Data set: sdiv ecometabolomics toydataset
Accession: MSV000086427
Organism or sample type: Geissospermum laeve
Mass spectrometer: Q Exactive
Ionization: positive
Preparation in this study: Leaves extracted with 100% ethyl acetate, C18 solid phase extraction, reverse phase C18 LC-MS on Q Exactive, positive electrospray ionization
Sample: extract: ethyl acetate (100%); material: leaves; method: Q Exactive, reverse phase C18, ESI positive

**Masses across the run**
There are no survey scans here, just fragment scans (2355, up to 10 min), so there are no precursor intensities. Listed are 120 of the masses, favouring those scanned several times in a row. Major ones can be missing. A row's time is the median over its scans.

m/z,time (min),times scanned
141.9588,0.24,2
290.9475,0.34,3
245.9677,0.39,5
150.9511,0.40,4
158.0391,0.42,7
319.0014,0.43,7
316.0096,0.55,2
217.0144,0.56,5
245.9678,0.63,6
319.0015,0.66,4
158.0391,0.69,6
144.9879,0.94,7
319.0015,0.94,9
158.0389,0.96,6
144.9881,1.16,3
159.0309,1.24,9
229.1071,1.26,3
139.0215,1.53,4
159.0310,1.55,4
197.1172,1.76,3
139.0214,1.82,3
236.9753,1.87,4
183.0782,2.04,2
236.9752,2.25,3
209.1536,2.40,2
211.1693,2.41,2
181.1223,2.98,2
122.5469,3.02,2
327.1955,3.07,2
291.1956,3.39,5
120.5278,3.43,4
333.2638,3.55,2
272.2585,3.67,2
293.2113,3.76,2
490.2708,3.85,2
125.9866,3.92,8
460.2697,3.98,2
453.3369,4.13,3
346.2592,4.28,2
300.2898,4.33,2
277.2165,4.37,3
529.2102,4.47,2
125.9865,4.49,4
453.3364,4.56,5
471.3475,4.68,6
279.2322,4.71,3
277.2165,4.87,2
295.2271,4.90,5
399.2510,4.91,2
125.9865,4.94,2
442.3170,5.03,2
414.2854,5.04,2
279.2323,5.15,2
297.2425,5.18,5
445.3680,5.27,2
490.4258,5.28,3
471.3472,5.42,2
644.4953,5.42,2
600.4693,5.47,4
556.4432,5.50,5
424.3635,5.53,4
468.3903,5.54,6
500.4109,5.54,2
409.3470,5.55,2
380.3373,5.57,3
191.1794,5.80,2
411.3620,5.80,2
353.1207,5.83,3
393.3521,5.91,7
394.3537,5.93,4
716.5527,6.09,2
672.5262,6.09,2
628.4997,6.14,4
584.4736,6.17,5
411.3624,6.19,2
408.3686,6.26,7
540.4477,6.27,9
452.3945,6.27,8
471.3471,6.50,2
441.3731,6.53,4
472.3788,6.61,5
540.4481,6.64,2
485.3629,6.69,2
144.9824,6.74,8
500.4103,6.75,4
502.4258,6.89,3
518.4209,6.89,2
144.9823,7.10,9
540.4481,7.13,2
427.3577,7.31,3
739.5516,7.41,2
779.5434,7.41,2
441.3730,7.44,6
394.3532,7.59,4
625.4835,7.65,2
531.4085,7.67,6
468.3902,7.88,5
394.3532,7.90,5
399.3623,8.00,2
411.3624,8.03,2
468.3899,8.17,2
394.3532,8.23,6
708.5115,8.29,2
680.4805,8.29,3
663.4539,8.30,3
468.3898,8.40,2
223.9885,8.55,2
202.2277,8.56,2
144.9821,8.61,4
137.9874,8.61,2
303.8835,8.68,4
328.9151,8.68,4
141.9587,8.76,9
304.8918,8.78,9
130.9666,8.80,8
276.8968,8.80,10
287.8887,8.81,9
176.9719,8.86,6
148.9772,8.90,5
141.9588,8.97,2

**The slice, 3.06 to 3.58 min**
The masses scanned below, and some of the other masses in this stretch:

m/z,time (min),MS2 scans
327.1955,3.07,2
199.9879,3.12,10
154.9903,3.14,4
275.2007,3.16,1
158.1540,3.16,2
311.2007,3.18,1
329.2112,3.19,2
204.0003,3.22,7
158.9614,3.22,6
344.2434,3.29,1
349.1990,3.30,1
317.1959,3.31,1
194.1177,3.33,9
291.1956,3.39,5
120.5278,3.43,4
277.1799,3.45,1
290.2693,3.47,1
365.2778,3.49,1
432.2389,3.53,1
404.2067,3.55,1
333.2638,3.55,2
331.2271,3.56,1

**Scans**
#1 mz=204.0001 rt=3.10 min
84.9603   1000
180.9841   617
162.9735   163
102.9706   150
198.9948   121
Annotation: Likely inorganic or metal-containing ion.

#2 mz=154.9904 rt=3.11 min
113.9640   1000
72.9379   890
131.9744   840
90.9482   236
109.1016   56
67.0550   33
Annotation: Likely inorganic or metal-containing ion.

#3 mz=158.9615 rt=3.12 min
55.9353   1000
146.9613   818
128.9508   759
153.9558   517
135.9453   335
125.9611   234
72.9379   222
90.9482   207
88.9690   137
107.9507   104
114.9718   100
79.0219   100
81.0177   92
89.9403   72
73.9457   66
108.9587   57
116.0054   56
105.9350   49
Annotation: Likely salt cluster ion.

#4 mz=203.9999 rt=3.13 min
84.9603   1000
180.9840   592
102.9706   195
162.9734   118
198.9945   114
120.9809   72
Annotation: Likely inorganic or metal-containing ion.

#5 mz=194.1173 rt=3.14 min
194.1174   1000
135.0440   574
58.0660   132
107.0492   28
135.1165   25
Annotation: Likely formula C11H16NO2 ([M]+, ion C11H16NO2+).
Chance of each structure for C11H16NO2 [M]+:
(4-carboxyphenyl)methyl-trimethylazanium, C[N+](C)(C)Cc1ccc(C(=O)O)cc1, p=0.56
(3-carboxyphenyl)methyl-trimethylazanium, C[N+](C)(C)Cc1cccc(C(=O)O)c1, p=0.06
other, p=0.38
Peak assignments:
194.1174 = C11H16NO2+ (precursor)
135.1165 = C10H15+ (CHNO2 lost)
135.0440 = C8H7O2+ (C3H9N lost)
107.0492 = C7H7O+ (C4H9NO lost)
58.0660 = C3H8N+ (C8H8O2 lost)

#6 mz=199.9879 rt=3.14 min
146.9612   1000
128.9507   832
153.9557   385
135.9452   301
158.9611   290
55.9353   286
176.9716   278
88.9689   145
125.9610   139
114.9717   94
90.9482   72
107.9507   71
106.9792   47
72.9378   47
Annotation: Likely inorganic or metal-containing ion.

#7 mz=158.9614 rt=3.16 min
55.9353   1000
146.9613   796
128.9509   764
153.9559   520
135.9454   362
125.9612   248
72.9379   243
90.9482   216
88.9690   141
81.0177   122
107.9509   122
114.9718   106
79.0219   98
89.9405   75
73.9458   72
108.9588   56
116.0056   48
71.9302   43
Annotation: Likely salt cluster ion.

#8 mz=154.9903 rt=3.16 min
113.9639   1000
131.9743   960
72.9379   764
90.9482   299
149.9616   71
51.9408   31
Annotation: Likely inorganic or metal-containing ion.

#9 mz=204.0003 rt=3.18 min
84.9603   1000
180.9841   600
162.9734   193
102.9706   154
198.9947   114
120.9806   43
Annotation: Likely inorganic or metal-containing ion.

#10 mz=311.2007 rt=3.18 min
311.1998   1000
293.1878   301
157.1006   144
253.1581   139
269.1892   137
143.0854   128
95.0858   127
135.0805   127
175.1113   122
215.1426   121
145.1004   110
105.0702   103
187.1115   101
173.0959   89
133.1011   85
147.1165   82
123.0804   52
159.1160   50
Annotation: Ion formula C21H27O2+; adduct and structure open.
Chance of each structure:
CC(=O)C1=CCC2C3CCC4=CC(=O)CCC4(C)C3=CCC12C as [M+H]+, p=0.25
CC(=O)C1=CCC2C3CC=C4CC(O)CCC4(C)C3C(=O)CC12C as [M+H-H2O]+, p=0.06
CC(=O)C1=CCC2C3CC4OC45CC(=O)CCC5(C)C3CCC12C as [M+H-H2O]+, p=0.05
CC(=O)C1=CCC2C3CC(O)C4=CC(=O)CCC4(C)C3CCC12C as [M+H-H2O]+ (in silico), p=0.05
other, p=0.59
Peak assignments:
311.1998 = C21H27O2+ (precursor)
269.1892 = C19H25O+ (C2H2O lost)
253.1581 = C18H21O+ (C3H6O lost)
215.1426 = C15H19O+ (C6H8O lost)
187.1115 = C13H15O+ (C8H12O lost)
175.1113 = C12H15O+ (C9H12O lost)
173.0959 = C12H13O+ (C9H14O lost)
157.1006 = C12H13+ (C9H14O2 lost)
147.1165 = C11H15+ (C10H12O2 lost)
145.1004 = C11H13+ (C10H14O2 lost)
143.0854 = C11H11+ (C10H16O2 lost)
135.0805 = C9H11O+ (C12H16O lost)
133.1011 = C10H13+ (C11H14O2 lost)
123.0804 = C8H11O+ (C13H16O lost)
105.0702 = C8H9+
95.0858 = C7H11+

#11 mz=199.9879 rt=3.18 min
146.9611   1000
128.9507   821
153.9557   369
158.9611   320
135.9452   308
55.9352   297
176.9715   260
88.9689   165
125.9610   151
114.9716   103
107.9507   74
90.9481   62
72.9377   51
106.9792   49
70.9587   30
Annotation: Likely inorganic or metal-containing ion.

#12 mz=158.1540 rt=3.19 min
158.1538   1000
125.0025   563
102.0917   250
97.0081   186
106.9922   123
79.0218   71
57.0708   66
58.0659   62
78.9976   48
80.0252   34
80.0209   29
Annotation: Best ion formula, uncertain: C9H20NO+. A better scan would help confirm this.

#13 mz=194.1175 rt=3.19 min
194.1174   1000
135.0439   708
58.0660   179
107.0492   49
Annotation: Likely formula C11H16NO2 ([M]+, ion C11H16NO2+).
Chance of each structure for C11H16NO2 [M]+:
(4-carboxyphenyl)methyl-trimethylazanium, C[N+](C)(C)Cc1ccc(C(=O)O)cc1, p=0.57
(3-carboxyphenyl)methyl-trimethylazanium, C[N+](C)(C)Cc1cccc(C(=O)O)c1, p=0.06
other, p=0.37
Peak assignments:
194.1174 = C11H16NO2+ (precursor)
135.0439 = C8H7O2+ (C3H9N lost)
107.0492 = C7H7O+ (C4H9NO lost)
58.0660 = C3H8N+ (C8H8O2 lost)

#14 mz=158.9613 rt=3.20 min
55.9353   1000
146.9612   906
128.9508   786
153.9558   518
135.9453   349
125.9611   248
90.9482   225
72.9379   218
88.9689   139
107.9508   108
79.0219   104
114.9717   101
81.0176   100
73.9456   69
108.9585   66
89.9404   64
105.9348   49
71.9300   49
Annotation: Likely salt cluster ion.

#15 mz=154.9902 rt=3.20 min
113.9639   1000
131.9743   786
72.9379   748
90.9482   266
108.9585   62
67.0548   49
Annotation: Likely inorganic or metal-containing ion.

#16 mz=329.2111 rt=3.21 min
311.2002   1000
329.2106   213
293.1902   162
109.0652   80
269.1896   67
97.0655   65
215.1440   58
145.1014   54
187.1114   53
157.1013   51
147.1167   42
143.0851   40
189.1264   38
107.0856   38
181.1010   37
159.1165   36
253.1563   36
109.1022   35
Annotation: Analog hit: hydroxyprogesterone | CC(=O)C1(O)CCC2C3CCC4=CC(=O)CCC4(C)C3CCC21C | [M+H]+ | delta -2.0157 | -H2. 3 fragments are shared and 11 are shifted. Ion C21H29O3+, neutral C21H28O3. The formula is firmer than the structure.
Peak assignments:
329.2106 = C21H29O3+ (precursor)
311.2002 = C21H27O2+ (H2O lost)
293.1902 = C21H25O+ (2 H2O lost)
269.1896 = C19H25O+ (C2H4O2 lost)
215.1440 = C15H19O+ (C6H10O2 lost)
187.1114 = C13H15O+ (C8H14O2 lost)
181.1010 = C14H13+ (C7H16O3 lost)
159.1165 = C12H15+ (C9H14O3 lost)
157.1013 = C12H13+ (C9H16O3 lost)
145.1014 = C11H13+ (C10H16O3 lost)
143.0851 = C11H11+ (C10H18O3 lost)
109.0652 = C7H9O+
97.0655 = C6H9O+

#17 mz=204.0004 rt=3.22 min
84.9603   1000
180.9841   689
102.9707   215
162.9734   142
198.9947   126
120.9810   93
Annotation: Likely inorganic or metal-containing ion.

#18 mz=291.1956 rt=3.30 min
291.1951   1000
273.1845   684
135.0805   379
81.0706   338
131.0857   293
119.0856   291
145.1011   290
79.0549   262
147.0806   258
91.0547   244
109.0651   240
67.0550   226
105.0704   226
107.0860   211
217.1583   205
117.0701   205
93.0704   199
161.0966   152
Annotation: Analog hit: FA 18:2;O3 | [M+H-2H2O]+ | delta -2.0157 | -H2. 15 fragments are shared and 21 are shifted. Ion formula C18H27O3+. The link is tentative.
Peak assignments:
291.1951 = C18H27O3+ (precursor)
273.1845 = C18H25O2+ (H2O lost)
161.0966 = C11H13O+ (C7H14O2 lost)
147.0806 = C10H11O+ (C8H16O2 lost)
145.1011 = C11H13+ (C7H14O3 lost)
135.0805 = C9H11O+ (C9H16O2 lost)
131.0857 = C10H11+ (C8H16O3 lost)
119.0856 = C9H11+ (C9H16O3 lost)
117.0701 = C9H9+ (C9H18O3 lost)
109.0651 = C7H9O+ (C11H18O2 lost)
107.0860 = C8H11+ (C10H16O3 lost)
105.0704 = C8H9+ (C10H18O3 lost)
93.0704 = C7H9+ (C11H18O3 lost)
91.0547 = C7H7+
81.0706 = C6H9+
79.0549 = C6H7+
67.0550 = C5H7+

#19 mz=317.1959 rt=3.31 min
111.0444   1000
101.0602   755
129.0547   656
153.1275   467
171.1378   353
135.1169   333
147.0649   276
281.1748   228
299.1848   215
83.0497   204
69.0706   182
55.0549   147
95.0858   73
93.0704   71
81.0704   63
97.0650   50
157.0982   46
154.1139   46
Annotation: Likely formula C16H28O6 ([M+H]+, ion C16H29O6+).
Peak assignments:
299.1848 = C16H27O5+ (H2O lost)
281.1748 = C16H25O4+ (2 H2O lost)
171.1378 = C10H19O2+ (C6H10O4 lost)
153.1275 = C10H17O+ (C6H12O5 lost)
147.0649 = C6H11O4+ (C10H18O2 lost)
135.1169 = C10H15+ (C6H14O6 lost)
129.0547 = C6H9O3+ (C10H20O3 lost)
111.0444 = C6H7O2+
101.0602 = C5H9O2+
97.0650 = C6H9O+
95.0858 = C7H11+
93.0704 = C7H9+
83.0497 = C5H7O+
81.0704 = C6H9+
69.0706 = C5H9+
55.0549 = C4H7+

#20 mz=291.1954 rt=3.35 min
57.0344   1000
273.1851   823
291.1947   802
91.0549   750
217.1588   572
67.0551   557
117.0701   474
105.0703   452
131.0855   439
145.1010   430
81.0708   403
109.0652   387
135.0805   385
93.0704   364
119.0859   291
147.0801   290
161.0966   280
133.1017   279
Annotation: Ion formula C18H27O3+; adduct and structure open.
Peak assignments:
291.1947 = C18H27O3+ (precursor)
273.1851 = C18H25O2+ (H2O lost)
217.1588 = C15H21O+ (C3H6O2 lost)
161.0966 = C11H13O+ (C7H14O2 lost)
147.0801 = C10H11O+ (C8H16O2 lost)
145.1010 = C11H13+ (C7H14O3 lost)
135.0805 = C9H11O+ (C9H16O2 lost)
133.1017 = C10H13+ (C8H14O3 lost)
131.0855 = C10H11+ (C8H16O3 lost)
119.0859 = C9H11+ (C9H16O3 lost)
117.0701 = C9H9+ (C9H18O3 lost)
109.0652 = C7H9O+ (C11H18O2 lost)
105.0703 = C8H9+ (C10H18O3 lost)
93.0704 = C7H9+ (C11H18O3 lost)
91.0549 = C7H7+
81.0708 = C6H9+
67.0551 = C5H7+
57.0344 = C3H5O+

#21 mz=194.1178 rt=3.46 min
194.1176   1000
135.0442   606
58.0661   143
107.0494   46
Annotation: Likely formula C11H16NO2 ([M]+, ion C11H16NO2+).
Chance of each structure for C11H16NO2 [M]+:
(4-carboxyphenyl)methyl-trimethylazanium, C[N+](C)(C)Cc1ccc(C(=O)O)cc1, p=0.57
(3-carboxyphenyl)methyl-trimethylazanium, C[N+](C)(C)Cc1cccc(C(=O)O)c1, p=0.06
other, p=0.37
Peak assignments:
194.1176 = C11H16NO2+ (precursor)
135.0442 = C8H7O2+ (C3H9N lost)
107.0494 = C7H7O+ (C4H9NO lost)
58.0661 = C3H8N+ (C8H8O2 lost)

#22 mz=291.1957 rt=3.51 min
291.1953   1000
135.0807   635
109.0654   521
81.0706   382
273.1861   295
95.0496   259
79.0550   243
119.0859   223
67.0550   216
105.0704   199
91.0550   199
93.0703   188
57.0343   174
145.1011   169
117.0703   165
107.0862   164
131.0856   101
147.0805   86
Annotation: Ion formula C18H27O3+; adduct and structure open.
Peak assignments:
291.1953 = C18H27O3+ (precursor)
273.1861 = C18H25O2+ (H2O lost)
147.0805 = C10H11O+ (C8H16O2 lost)
145.1011 = C11H13+ (C7H14O3 lost)
135.0807 = C9H11O+ (C9H16O2 lost)
131.0856 = C10H11+ (C8H16O3 lost)
119.0859 = C9H11+ (C9H16O3 lost)
117.0703 = C9H9+ (C9H18O3 lost)
109.0654 = C7H9O+ (C11H18O2 lost)
107.0862 = C8H11+ (C10H16O3 lost)
105.0704 = C8H9+ (C10H18O3 lost)
95.0496 = C6H7O+ (C12H20O2 lost)
93.0703 = C7H9+ (C11H18O3 lost)
91.0550 = C7H7+
81.0706 = C6H9+
79.0550 = C6H7+
67.0550 = C5H7+
57.0343 = C3H5O+

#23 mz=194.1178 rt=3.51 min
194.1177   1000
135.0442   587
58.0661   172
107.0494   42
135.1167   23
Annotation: Likely formula C11H16NO2 ([M]+, ion C11H16NO2+).
Chance of each structure for C11H16NO2 [M]+:
(4-carboxyphenyl)methyl-trimethylazanium, C[N+](C)(C)Cc1ccc(C(=O)O)cc1, p=0.57
(3-carboxyphenyl)methyl-trimethylazanium, C[N+](C)(C)Cc1cccc(C(=O)O)c1, p=0.06
other, p=0.37
Peak assignments:
194.1177 = C11H16NO2+ (precursor)
135.0442 = C8H7O2+ (C3H9N lost)
107.0494 = C7H7O+ (C4H9NO lost)
58.0661 = C3H8N+ (C8H8O2 lost)

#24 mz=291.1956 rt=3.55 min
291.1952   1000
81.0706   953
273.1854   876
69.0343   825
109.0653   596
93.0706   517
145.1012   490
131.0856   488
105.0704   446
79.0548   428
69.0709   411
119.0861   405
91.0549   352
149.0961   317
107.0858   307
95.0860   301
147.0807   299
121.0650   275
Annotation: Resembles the [M+H-H2O]+ spectrum of FA 18:3;O2 (m/z 293.2111); the precursor differs by -H2. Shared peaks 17, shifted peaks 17. Ion formula C18H27O3+. The scaffold is a hypothesis.
Peak assignments:
291.1952 = C18H27O3+ (precursor)
273.1854 = C18H25O2+ (H2O lost)
149.0961 = C10H13O+ (C8H14O2 lost)
147.0807 = C10H11O+ (C8H16O2 lost)
145.1012 = C11H13+ (C7H14O3 lost)
131.0856 = C10H11+ (C8H16O3 lost)
121.0650 = C8H9O+ (C10H18O2 lost)
119.0861 = C9H11+ (C9H16O3 lost)
109.0653 = C7H9O+ (C11H18O2 lost)
107.0858 = C8H11+ (C10H16O3 lost)
105.0704 = C8H9+ (C10H18O3 lost)
95.0860 = C7H11+ (C11H16O3 lost)
93.0706 = C7H9+ (C11H18O3 lost)
91.0549 = C7H7+
81.0706 = C6H9+
79.0548 = C6H7+
69.0709 = C5H9+
69.0343 = C4H5O+

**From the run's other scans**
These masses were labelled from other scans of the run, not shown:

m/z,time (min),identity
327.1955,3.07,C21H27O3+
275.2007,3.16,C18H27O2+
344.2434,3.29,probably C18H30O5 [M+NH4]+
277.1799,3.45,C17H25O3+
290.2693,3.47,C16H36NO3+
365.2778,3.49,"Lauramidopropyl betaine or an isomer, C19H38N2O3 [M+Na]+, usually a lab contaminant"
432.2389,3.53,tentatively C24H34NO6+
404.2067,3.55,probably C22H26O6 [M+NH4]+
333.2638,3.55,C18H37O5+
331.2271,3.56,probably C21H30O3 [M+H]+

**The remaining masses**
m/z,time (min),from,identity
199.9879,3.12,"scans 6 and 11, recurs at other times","probably an inorganic or metal-containing ion (perhaps background, or a peak's tail)"
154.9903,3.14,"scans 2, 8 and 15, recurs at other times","probably an inorganic or metal-containing ion (perhaps background, or a peak's tail)"
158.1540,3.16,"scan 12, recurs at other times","tentatively C9H20NO+ (perhaps background, or a peak's tail)"
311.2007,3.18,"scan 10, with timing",probably [M+H-H2O]+ of the molecule that gives 329.2112 (C21H28O3)
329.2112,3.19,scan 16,probably C21H28O3 [M+H]+
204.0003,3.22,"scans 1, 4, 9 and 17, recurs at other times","probably an inorganic or metal-containing ion (perhaps background, or a peak's tail)"
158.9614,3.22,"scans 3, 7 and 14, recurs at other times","probably a salt cluster ion (perhaps background, or a peak's tail)"
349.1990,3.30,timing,probably [M+Na]+ of the molecule that gives 344.2434 (C18H30O5)
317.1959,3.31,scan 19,probably C16H28O6 [M+H]+
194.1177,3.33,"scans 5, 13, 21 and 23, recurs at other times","probably C11H16NO2 [M]+ (perhaps background, or a peak's tail)"
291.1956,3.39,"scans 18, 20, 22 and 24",C18H27O3+
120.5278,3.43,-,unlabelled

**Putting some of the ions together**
- At 3.19 min, 2 masses probably come from one molecule, C21H28O3: 329.2112 [M+H]+ and 311.2007 [M+H-H2O]+.
- At 3.29 min, 2 masses probably come from one molecule, C18H30O5: 344.2434 [M+NH4]+ and 349.1990 [M+Na]+.